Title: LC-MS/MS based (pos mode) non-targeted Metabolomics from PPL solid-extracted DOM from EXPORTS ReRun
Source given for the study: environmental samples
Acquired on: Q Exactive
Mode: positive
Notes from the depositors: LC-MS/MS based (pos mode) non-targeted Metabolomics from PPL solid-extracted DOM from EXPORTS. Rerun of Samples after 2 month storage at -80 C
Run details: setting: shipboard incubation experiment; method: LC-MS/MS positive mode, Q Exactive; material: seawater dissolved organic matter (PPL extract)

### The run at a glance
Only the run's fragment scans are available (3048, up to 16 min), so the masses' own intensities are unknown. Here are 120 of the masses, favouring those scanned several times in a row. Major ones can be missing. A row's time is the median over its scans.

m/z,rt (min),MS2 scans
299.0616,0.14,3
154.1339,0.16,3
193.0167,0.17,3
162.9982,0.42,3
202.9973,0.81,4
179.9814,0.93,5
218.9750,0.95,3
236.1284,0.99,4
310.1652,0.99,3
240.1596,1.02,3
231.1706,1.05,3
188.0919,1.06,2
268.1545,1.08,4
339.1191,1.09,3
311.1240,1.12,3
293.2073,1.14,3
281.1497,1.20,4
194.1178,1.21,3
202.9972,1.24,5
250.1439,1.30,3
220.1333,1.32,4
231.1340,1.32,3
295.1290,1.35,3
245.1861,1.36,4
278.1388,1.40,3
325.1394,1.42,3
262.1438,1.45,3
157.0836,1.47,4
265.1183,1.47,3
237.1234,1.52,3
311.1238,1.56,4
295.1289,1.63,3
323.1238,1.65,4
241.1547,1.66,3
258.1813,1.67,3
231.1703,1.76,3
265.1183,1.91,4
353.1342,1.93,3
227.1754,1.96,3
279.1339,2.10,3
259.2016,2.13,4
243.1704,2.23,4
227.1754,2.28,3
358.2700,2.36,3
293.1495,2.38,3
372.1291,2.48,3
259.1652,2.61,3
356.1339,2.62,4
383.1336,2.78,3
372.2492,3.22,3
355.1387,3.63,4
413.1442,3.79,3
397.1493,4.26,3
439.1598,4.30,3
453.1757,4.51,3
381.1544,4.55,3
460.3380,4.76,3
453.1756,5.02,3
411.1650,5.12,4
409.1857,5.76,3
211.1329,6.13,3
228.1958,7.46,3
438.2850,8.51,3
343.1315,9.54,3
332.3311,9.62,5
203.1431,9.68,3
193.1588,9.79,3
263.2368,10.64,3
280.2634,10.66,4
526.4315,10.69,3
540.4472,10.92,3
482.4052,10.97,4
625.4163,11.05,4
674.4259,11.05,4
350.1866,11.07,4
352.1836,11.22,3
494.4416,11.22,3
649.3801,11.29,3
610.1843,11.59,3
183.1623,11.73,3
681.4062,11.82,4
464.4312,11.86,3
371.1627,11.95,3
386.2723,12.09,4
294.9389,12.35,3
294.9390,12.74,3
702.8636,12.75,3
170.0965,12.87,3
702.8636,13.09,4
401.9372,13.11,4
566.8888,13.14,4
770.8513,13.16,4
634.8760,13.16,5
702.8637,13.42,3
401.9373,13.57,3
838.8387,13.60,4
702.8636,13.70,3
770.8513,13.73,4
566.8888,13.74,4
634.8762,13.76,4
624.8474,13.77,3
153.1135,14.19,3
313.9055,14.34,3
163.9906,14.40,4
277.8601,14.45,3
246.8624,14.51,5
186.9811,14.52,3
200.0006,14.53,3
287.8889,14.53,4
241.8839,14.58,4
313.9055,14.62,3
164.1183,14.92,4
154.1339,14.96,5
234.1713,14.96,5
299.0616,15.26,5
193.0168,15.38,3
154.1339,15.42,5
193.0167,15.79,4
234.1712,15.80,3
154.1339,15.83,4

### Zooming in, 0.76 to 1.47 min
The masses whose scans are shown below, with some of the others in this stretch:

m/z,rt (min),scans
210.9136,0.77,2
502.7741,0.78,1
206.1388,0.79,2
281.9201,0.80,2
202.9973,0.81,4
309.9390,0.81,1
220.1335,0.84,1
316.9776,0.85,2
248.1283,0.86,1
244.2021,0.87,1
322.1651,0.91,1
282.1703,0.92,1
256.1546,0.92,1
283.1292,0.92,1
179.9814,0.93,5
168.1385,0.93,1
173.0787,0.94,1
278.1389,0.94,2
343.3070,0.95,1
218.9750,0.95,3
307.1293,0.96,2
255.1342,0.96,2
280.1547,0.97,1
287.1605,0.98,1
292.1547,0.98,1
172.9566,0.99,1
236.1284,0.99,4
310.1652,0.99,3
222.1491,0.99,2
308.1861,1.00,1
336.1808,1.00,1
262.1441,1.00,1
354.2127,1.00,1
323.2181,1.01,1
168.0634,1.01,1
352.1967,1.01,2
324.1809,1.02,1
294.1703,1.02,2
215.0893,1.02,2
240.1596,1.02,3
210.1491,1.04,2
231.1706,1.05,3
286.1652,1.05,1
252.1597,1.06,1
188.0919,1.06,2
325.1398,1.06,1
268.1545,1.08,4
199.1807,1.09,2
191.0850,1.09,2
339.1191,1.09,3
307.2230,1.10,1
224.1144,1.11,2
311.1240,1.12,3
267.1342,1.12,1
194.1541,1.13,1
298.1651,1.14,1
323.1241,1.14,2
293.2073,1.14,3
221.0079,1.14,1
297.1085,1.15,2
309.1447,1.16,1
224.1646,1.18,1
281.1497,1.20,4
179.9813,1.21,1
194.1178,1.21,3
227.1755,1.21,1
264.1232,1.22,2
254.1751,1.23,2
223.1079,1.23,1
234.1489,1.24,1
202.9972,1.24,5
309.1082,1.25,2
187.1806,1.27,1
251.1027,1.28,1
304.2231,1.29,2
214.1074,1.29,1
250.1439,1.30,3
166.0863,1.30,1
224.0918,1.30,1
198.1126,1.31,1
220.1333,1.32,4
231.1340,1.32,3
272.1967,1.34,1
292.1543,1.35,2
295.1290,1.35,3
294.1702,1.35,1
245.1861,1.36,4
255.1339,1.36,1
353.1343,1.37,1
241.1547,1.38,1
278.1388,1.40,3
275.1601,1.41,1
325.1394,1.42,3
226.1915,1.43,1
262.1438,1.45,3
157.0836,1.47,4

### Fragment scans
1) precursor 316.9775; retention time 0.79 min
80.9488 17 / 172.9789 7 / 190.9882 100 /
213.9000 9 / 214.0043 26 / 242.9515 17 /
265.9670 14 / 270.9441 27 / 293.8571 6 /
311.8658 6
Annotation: Likely inorganic or metal-containing ion.

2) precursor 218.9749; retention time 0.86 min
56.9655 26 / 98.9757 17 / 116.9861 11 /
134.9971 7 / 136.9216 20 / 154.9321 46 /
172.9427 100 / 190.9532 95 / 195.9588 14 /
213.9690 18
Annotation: Likely inorganic or metal-containing ion.

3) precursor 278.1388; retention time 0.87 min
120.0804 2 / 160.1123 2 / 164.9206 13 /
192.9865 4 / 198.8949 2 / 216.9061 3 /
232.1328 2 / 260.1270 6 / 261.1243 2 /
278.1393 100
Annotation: Ion formula probably C15H20NO4+.

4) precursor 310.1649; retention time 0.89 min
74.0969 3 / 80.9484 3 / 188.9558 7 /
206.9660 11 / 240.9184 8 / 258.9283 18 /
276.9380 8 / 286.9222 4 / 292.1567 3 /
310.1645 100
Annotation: Ion formula probably C16H24NO5+. A better scan would help confirm this.

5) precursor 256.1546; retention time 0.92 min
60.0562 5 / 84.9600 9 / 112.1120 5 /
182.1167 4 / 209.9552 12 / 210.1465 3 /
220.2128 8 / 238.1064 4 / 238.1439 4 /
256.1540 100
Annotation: Ion formula probably C13H22NO4+. A better scan would help confirm this.

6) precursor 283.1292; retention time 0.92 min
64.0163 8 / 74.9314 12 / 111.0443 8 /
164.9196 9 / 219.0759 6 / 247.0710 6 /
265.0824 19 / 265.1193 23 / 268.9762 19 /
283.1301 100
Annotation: Ion formula probably C13H19N2O5+. A better scan would help confirm this.

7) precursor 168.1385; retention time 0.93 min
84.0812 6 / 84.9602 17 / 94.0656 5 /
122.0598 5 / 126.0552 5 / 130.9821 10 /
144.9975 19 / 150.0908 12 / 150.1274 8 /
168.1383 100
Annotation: The ion is C10H18NO+. A better scan would help confirm this.

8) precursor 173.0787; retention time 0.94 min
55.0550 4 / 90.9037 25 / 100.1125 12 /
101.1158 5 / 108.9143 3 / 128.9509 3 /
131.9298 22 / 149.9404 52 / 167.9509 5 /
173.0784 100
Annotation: Ion formula probably C6H14NaO4+. Some main peaks are unassigned, so the spectrum may be mixed.

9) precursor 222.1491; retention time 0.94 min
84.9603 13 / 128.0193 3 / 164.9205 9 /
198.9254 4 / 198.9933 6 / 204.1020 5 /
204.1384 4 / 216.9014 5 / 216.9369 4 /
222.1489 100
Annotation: Ion formula probably C13H20NO2+. Another ion of the same compound would help confirm this.

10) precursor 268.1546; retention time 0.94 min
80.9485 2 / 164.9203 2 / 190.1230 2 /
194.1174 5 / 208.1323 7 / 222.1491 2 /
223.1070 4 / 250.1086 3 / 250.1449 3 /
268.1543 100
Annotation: The ion is C14H22NO4+. A better scan would help confirm this.

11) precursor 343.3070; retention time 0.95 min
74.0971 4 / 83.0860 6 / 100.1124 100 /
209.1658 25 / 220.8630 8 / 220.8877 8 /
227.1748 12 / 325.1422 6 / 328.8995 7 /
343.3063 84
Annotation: Fragments with one fitting formula: 100.1124 C6H14N+, 83.0860 C6H11+. No confident formula. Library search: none.

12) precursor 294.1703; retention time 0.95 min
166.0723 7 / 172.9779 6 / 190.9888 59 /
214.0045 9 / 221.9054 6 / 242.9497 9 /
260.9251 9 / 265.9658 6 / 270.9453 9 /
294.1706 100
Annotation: No confident formula. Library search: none.

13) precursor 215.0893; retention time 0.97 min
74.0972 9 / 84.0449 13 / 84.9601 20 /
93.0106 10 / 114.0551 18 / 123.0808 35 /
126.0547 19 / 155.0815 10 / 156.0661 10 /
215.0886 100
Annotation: Fragments with one fitting formula: 156.0661 C7H10NO3+, 155.0815 C7H11N2O2+, 84.0449 C4H6NO+. No confident formula. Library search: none.

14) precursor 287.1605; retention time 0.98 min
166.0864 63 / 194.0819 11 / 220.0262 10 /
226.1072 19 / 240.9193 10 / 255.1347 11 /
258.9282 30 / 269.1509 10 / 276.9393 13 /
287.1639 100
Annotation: Mass differences fit H2O to 269.1509, CH4O to 255.1347. No confident formula. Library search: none.

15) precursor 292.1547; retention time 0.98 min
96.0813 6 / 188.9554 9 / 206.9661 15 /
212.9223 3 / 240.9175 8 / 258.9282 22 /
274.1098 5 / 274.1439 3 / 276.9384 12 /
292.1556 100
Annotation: The ion is C16H22NO4+. A better scan would help confirm this.

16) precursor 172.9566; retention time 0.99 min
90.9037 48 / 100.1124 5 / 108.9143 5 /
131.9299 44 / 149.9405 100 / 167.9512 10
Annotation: Likely inorganic or metal-containing ion.

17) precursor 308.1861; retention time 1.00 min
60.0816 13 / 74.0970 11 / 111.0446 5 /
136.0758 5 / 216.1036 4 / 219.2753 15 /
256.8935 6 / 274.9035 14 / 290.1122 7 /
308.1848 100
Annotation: Ion formula probably C17H26NO4+. A better scan would help confirm this.

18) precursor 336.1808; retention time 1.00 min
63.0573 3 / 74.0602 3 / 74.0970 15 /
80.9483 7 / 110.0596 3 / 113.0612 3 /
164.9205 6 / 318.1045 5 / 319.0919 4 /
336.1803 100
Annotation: The ion is C18H26NO5+. A better scan would help confirm this.

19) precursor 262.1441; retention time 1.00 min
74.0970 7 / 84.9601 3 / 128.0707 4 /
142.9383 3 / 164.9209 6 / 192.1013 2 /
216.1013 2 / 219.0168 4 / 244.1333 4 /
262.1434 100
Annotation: The ion is C15H20NO3+. A better scan would help confirm this.

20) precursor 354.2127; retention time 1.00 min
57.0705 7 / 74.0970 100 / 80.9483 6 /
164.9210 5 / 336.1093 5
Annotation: Fragments with one fitting formula: 74.0970 C4H12N+, 57.0705 C4H9+. Candidate ion formulas, none certain: C15H32NO8+, score 0.49. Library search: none.

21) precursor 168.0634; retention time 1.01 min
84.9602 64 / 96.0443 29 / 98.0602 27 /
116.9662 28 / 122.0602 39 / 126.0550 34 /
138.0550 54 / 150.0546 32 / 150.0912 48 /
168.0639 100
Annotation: Fragments with one fitting formula: 126.0550 C6H8NO2+, 98.0602 C5H8NO+, 96.0443 C5H6NO+. No confident formula. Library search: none.

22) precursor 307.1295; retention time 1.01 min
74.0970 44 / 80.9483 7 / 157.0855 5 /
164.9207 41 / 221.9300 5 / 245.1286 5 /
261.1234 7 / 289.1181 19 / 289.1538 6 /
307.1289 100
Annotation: Ion formula probably C15H19N2O5+.
Peak assignments:
74.0970 = C4H12N+
157.0855 = C8H13O3+
245.1286 = C14H17N2O2+
261.1234 = C14H17N2O3+
289.1181 = C15H17N2O4+
307.1289 = C15H19N2O5+ precursor

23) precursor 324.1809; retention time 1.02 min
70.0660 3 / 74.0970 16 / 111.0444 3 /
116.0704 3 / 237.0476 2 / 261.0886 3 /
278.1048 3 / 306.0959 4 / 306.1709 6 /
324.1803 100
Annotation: Ion formula probably C17H26NO5+. Another ion of the same compound would help confirm this.
Peak assignments:
70.0660 = C4H8N+
74.0970 = C4H12N+
111.0444 = C6H7O2+
116.0704 = C5H10NO2+
306.1709 = C17H24NO4+
324.1803 = C17H26NO5+ precursor

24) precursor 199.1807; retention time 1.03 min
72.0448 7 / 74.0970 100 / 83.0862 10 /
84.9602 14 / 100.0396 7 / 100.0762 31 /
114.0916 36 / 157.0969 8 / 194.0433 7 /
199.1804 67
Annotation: C11H23N2O+; most likely C11H22N2O as [M+H]+. No structure assigned. Class: Organic carbonic acids and derivatives.
Peak assignments:
72.0448 = C3H6NO+
74.0970 = C4H12N+
83.0862 = C6H11+
100.0762 = C5H10NO+
114.0916 = C6H12NO+
199.1804 = C11H23N2O+ precursor
Possible structures for C11H22N2O [M+H]+ (probability):
3-cyclohexyl-1,1-diethylurea, CCN(CC)C(=O)NC1CCCCC1, p=0.20
other, p=0.80

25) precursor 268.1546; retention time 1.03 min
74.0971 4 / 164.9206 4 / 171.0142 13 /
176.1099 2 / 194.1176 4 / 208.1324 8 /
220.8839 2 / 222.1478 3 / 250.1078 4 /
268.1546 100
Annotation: The ion is C14H22NO4+. A better scan would help confirm this.

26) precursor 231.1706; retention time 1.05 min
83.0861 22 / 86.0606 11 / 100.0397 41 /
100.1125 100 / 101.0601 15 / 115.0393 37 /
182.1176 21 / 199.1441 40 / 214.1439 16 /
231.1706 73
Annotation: Tentatively methyl 4-(6-aminohexylamino)-4-oxobutanoate, COC(=O)CCC(=O)NCCCCCCN (C11H22N2O3, [M+H]+). Class: Fatty Acyls.
Peak assignments:
83.0861 = C6H11+
86.0606 = C4H8NO+
100.0397 = C4H6NO2+
100.1125 = C6H14N+
101.0601 = C5H9O2+
115.0393 = C5H7O3+
182.1176 = C10H16NO2+
199.1441 = C10H19N2O2+
214.1439 = C11H20NO3+
231.1706 = C11H23N2O3+ precursor
Possible structures for C11H22N2O3 [M+H]+ (probability):
methyl 4-(6-aminohexylamino)-4-oxobutanoate, COC(=O)CCC(=O)NCCCCCCN, p=0.57
5-(6-aminohexylamino)-5-oxopentanoic acid, NCCCCCCNC(=O)CCCC(=O)O, p=0.06
other, p=0.37

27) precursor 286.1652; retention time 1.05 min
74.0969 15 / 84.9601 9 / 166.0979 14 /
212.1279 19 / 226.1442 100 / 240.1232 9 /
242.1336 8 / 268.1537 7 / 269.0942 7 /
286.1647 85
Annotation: Ion formula probably C14H24NO5+.
Peak assignments:
74.0969 = C4H12N+
212.1279 = C11H18NO3+
226.1442 = C12H20NO3+
240.1232 = C12H18NO4+
286.1647 = C14H24NO5+ precursor
Possible structures for C14H23NO5 [M+H]+ (probability):
CCOC(=O)C1CC2CC(O)CCC2CN1C(=O)OC, p=0.31
CC(C)C(NC(=O)CC1(CC(=O)O)CCCC1)C(=O)O, p=0.04
other, p=0.65

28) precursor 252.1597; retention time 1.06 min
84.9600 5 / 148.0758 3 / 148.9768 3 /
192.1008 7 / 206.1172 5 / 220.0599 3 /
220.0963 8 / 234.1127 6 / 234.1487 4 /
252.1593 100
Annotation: The ion is C14H22NO3+. A better scan would help confirm this.

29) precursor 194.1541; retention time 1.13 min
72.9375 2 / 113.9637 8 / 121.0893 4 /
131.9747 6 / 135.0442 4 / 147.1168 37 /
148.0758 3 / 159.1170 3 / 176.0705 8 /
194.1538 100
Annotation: C12H20NO+; most likely C12H19NO as [M+H]+. No structure assigned.
Peak assignments:
121.0893 = C8H11N+•
147.1168 = C11H15+
159.1170 = C12H15+
194.1538 = C12H20NO+ precursor
Possible structures for C12H19NO [M+H]+ (probability):
3-amino-1-(4-propan-2-ylphenyl)propan-1-ol, CC(C)c1ccc(C(O)CCN)cc1, p=0.12
other, p=0.88

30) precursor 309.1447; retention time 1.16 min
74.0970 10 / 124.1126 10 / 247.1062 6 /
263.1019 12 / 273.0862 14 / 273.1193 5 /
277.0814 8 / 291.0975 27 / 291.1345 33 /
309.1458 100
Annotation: Ion formula probably C15H21N2O5+. The call may need more than this one scan.

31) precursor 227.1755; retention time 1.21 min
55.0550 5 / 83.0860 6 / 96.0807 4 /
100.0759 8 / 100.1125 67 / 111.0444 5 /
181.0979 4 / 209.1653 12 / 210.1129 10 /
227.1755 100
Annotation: C12H23N2O2+; most likely C12H22N2O2 as [M+H]+. No structure assigned.
Peak assignments:
55.0550 = C4H7+
83.0860 = C6H11+
96.0807 = C6H10N+
100.0759 = C5H10NO+
100.1125 = C6H14N+
111.0444 = C6H7O2+
209.1653 = C12H21N2O+
227.1755 = C12H23N2O2+ precursor
Possible structures for C12H22N2O2 [M+H]+ (probability):
1,8-diazacyclotetradecane-2,7-dione, O=C1CCCCC(=O)NCCCCCCN1, p=0.39
other, p=0.61

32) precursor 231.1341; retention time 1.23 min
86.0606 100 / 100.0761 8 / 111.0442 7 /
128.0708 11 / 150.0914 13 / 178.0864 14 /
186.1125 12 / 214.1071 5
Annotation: The ion is C10H19N2O4+. Class: Carboxylic acids and derivatives.
Peak assignments:
86.0606 = C4H8NO+
100.0761 = C5H10NO+
111.0442 = C6H7O2+
128.0708 = C6H10NO2+
150.0914 = C9H12NO+
178.0864 = C10H12NO2+
186.1125 = C9H16NO3+
214.1071 = C10H16NO4+

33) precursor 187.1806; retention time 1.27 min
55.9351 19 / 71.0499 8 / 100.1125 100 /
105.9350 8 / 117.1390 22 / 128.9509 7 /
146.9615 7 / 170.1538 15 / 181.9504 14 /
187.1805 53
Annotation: C10H23N2O+; most likely C10H22N2O as [M+H]+. No structure assigned.
Peak assignments:
71.0499 = C4H7O+
100.1125 = C6H14N+
117.1390 = C6H17N2+
170.1538 = C10H20NO+
187.1805 = C10H23N2O+ precursor
Possible structures for C10H22N2O [M+H]+ (probability):
N-(6-aminohexyl)butanamide, CCCC(=O)NCCCCCCN (in silico), p=0.17
other, p=0.83

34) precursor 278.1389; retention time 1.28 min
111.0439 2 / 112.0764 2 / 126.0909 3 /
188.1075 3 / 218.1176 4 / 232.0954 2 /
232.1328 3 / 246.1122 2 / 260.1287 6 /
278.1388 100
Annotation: The ion is C15H20NO4+.
Peak assignments:
111.0439 = C6H7O2+
112.0764 = C6H10NO+
126.0909 = C7H12NO+
188.1075 = C12H14NO+
218.1176 = C13H16NO2+
246.1122 = C14H16NO3+
260.1287 = C15H18NO3+
278.1388 = C15H20NO4+ precursor

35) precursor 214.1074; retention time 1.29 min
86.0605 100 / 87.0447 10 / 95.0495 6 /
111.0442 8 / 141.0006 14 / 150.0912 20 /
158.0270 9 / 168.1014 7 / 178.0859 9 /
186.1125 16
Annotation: The ion is C10H16NO4+. Class: Carboxylic acids and derivatives.
Peak assignments:
86.0605 = C4H8NO+
87.0447 = C4H7O2+
95.0495 = C6H7O+
111.0442 = C6H7O2+
150.0912 = C9H12NO+
168.1014 = C9H14NO2+
178.0859 = C10H12NO2+
186.1125 = C9H16NO3+

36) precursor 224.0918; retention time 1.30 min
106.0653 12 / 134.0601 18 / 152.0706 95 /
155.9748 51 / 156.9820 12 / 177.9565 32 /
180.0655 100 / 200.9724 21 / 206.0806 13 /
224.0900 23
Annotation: The ion is C11H14NO4+.
Peak assignments:
106.0653 = C7H8N+
134.0601 = C8H8NO+
152.0706 = C8H10NO2+
180.0655 = C9H10NO3+
224.0900 = C11H14NO4+ precursor

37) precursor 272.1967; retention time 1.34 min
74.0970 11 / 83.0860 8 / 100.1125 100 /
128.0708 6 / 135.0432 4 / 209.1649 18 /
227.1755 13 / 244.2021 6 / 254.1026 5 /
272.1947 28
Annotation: C13H26N3O3+; most likely C13H25N3O3 as [M+H]+. No structure assigned.
Peak assignments:
74.0970 = C4H12N+
83.0860 = C6H11+
100.1125 = C6H14N+
128.0708 = C6H10NO2+
209.1649 = C12H21N2O+
227.1755 = C12H23N2O2+
244.2021 = C12H26N3O2+
272.1947 = C13H26N3O3+ precursor

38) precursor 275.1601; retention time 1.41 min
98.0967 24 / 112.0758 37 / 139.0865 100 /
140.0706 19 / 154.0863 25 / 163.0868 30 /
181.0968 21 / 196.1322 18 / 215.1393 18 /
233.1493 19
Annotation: C12H23N2O5+; most likely C12H22N2O5 as [M+H]+. No structure assigned.
Peak assignments:
98.0967 = C6H12N+
112.0758 = C6H10NO+
139.0865 = C7H11N2O+
140.0706 = C7H10NO2+
154.0863 = C8H12NO2+
163.0868 = C9H11N2O+
181.0968 = C9H13N2O2+
215.1393 = C10H19N2O3+
233.1493 = C10H21N2O4+

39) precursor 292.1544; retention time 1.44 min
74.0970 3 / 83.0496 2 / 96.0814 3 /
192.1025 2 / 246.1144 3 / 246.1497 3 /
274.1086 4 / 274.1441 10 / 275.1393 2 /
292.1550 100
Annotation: The ion is C16H22NO4+.
Peak assignments:
74.0970 = C4H12N+
83.0496 = C5H7O+
96.0814 = C6H10N+
192.1025 = C11H14NO2+
246.1497 = C15H20NO2+
274.1441 = C16H20NO3+
292.1550 = C16H22NO4+ precursor
Possible structures for C16H21NO4 [M+H]+ (probability):
CC(C)(C)OC(=O)N1CC(c2ccccc2)CC1C(=O)O, p=0.15
other, p=0.85

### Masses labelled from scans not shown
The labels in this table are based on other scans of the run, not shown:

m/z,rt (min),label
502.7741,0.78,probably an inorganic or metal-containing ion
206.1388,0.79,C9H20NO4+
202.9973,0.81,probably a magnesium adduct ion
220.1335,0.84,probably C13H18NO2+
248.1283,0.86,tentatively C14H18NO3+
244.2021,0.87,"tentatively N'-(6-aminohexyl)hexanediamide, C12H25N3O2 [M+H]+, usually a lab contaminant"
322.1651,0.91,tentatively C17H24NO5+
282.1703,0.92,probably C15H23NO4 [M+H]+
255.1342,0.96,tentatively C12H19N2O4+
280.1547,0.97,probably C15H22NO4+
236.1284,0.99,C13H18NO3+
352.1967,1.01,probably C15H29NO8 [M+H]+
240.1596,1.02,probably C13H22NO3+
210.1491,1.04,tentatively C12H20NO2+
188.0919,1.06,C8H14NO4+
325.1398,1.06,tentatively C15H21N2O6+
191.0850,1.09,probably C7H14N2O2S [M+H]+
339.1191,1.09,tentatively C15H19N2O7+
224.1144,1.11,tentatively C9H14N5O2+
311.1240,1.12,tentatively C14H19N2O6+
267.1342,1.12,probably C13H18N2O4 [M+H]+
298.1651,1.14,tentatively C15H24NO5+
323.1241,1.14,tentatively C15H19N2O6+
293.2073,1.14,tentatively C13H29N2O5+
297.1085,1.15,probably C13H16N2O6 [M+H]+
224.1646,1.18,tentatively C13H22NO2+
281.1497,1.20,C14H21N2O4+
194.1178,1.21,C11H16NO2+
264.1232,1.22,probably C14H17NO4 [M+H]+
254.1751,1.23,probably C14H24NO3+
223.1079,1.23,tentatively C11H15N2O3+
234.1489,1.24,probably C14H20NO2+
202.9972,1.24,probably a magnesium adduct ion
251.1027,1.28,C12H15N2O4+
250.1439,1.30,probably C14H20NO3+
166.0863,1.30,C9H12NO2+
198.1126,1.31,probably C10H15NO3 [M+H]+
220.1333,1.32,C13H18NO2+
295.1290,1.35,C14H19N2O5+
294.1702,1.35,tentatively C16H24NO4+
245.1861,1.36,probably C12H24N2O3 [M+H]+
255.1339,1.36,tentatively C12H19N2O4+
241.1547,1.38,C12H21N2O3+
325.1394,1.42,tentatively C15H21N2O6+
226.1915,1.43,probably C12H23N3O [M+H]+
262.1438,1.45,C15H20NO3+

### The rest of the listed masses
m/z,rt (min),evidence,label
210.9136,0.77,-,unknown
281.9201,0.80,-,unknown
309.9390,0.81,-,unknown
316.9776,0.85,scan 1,probably an inorganic or metal-containing ion
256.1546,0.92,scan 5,tentatively C13H22NO4+
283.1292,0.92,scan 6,tentatively C13H19N2O5+
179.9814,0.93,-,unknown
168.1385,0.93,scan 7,probably C10H18NO+
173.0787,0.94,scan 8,tentatively C6H14NaO4+ (the spectrum may be mixed)
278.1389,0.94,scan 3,tentatively C15H20NO4+
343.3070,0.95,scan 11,unknown
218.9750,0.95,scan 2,probably an inorganic or metal-containing ion
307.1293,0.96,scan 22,tentatively C15H19N2O5+
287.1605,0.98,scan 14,unknown
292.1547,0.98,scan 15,probably C16H22NO4+
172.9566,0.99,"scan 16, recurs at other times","probably an inorganic or metal-containing ion (perhaps background, or a peak's tail)"
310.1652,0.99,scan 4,tentatively C16H24NO5+
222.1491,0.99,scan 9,tentatively C13H20NO2+
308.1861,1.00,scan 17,tentatively C17H26NO4+
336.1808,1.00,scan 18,probably C18H26NO5+
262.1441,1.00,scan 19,probably C15H20NO3+
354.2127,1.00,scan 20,unknown
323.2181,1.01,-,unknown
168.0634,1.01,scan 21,unknown
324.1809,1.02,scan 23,tentatively C17H26NO5+
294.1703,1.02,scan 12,unknown
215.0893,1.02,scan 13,unknown
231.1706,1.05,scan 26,"tentatively methyl 4-(6-aminohexylamino)-4-oxobutanoate, C11H22N2O3 [M+H]+, usually a lab contaminant"
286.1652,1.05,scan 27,tentatively C14H24NO5+
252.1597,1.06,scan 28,probably C14H22NO3+
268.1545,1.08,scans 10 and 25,probably C14H22NO4+
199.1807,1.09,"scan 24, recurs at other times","probably C11H22N2O [M+H]+ (perhaps background, or a peak's tail)"
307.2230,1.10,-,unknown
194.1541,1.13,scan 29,probably C12H19NO [M+H]+
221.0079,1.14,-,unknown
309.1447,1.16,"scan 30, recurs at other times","tentatively C15H21N2O5+ (perhaps background, or a peak's tail)"
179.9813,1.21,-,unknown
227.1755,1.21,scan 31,probably C12H22N2O2 [M+H]+
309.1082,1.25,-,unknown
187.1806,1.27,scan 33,probably C10H22N2O [M+H]+
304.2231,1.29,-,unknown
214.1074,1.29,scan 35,C10H16NO4+
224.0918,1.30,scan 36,C11H14NO4+
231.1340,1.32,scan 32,C10H19N2O4+
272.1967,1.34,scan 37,probably C13H25N3O3 [M+H]+
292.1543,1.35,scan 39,C16H22NO4+
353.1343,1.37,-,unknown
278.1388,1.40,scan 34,C15H20NO4+
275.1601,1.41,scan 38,probably C12H22N2O5 [M+H]+
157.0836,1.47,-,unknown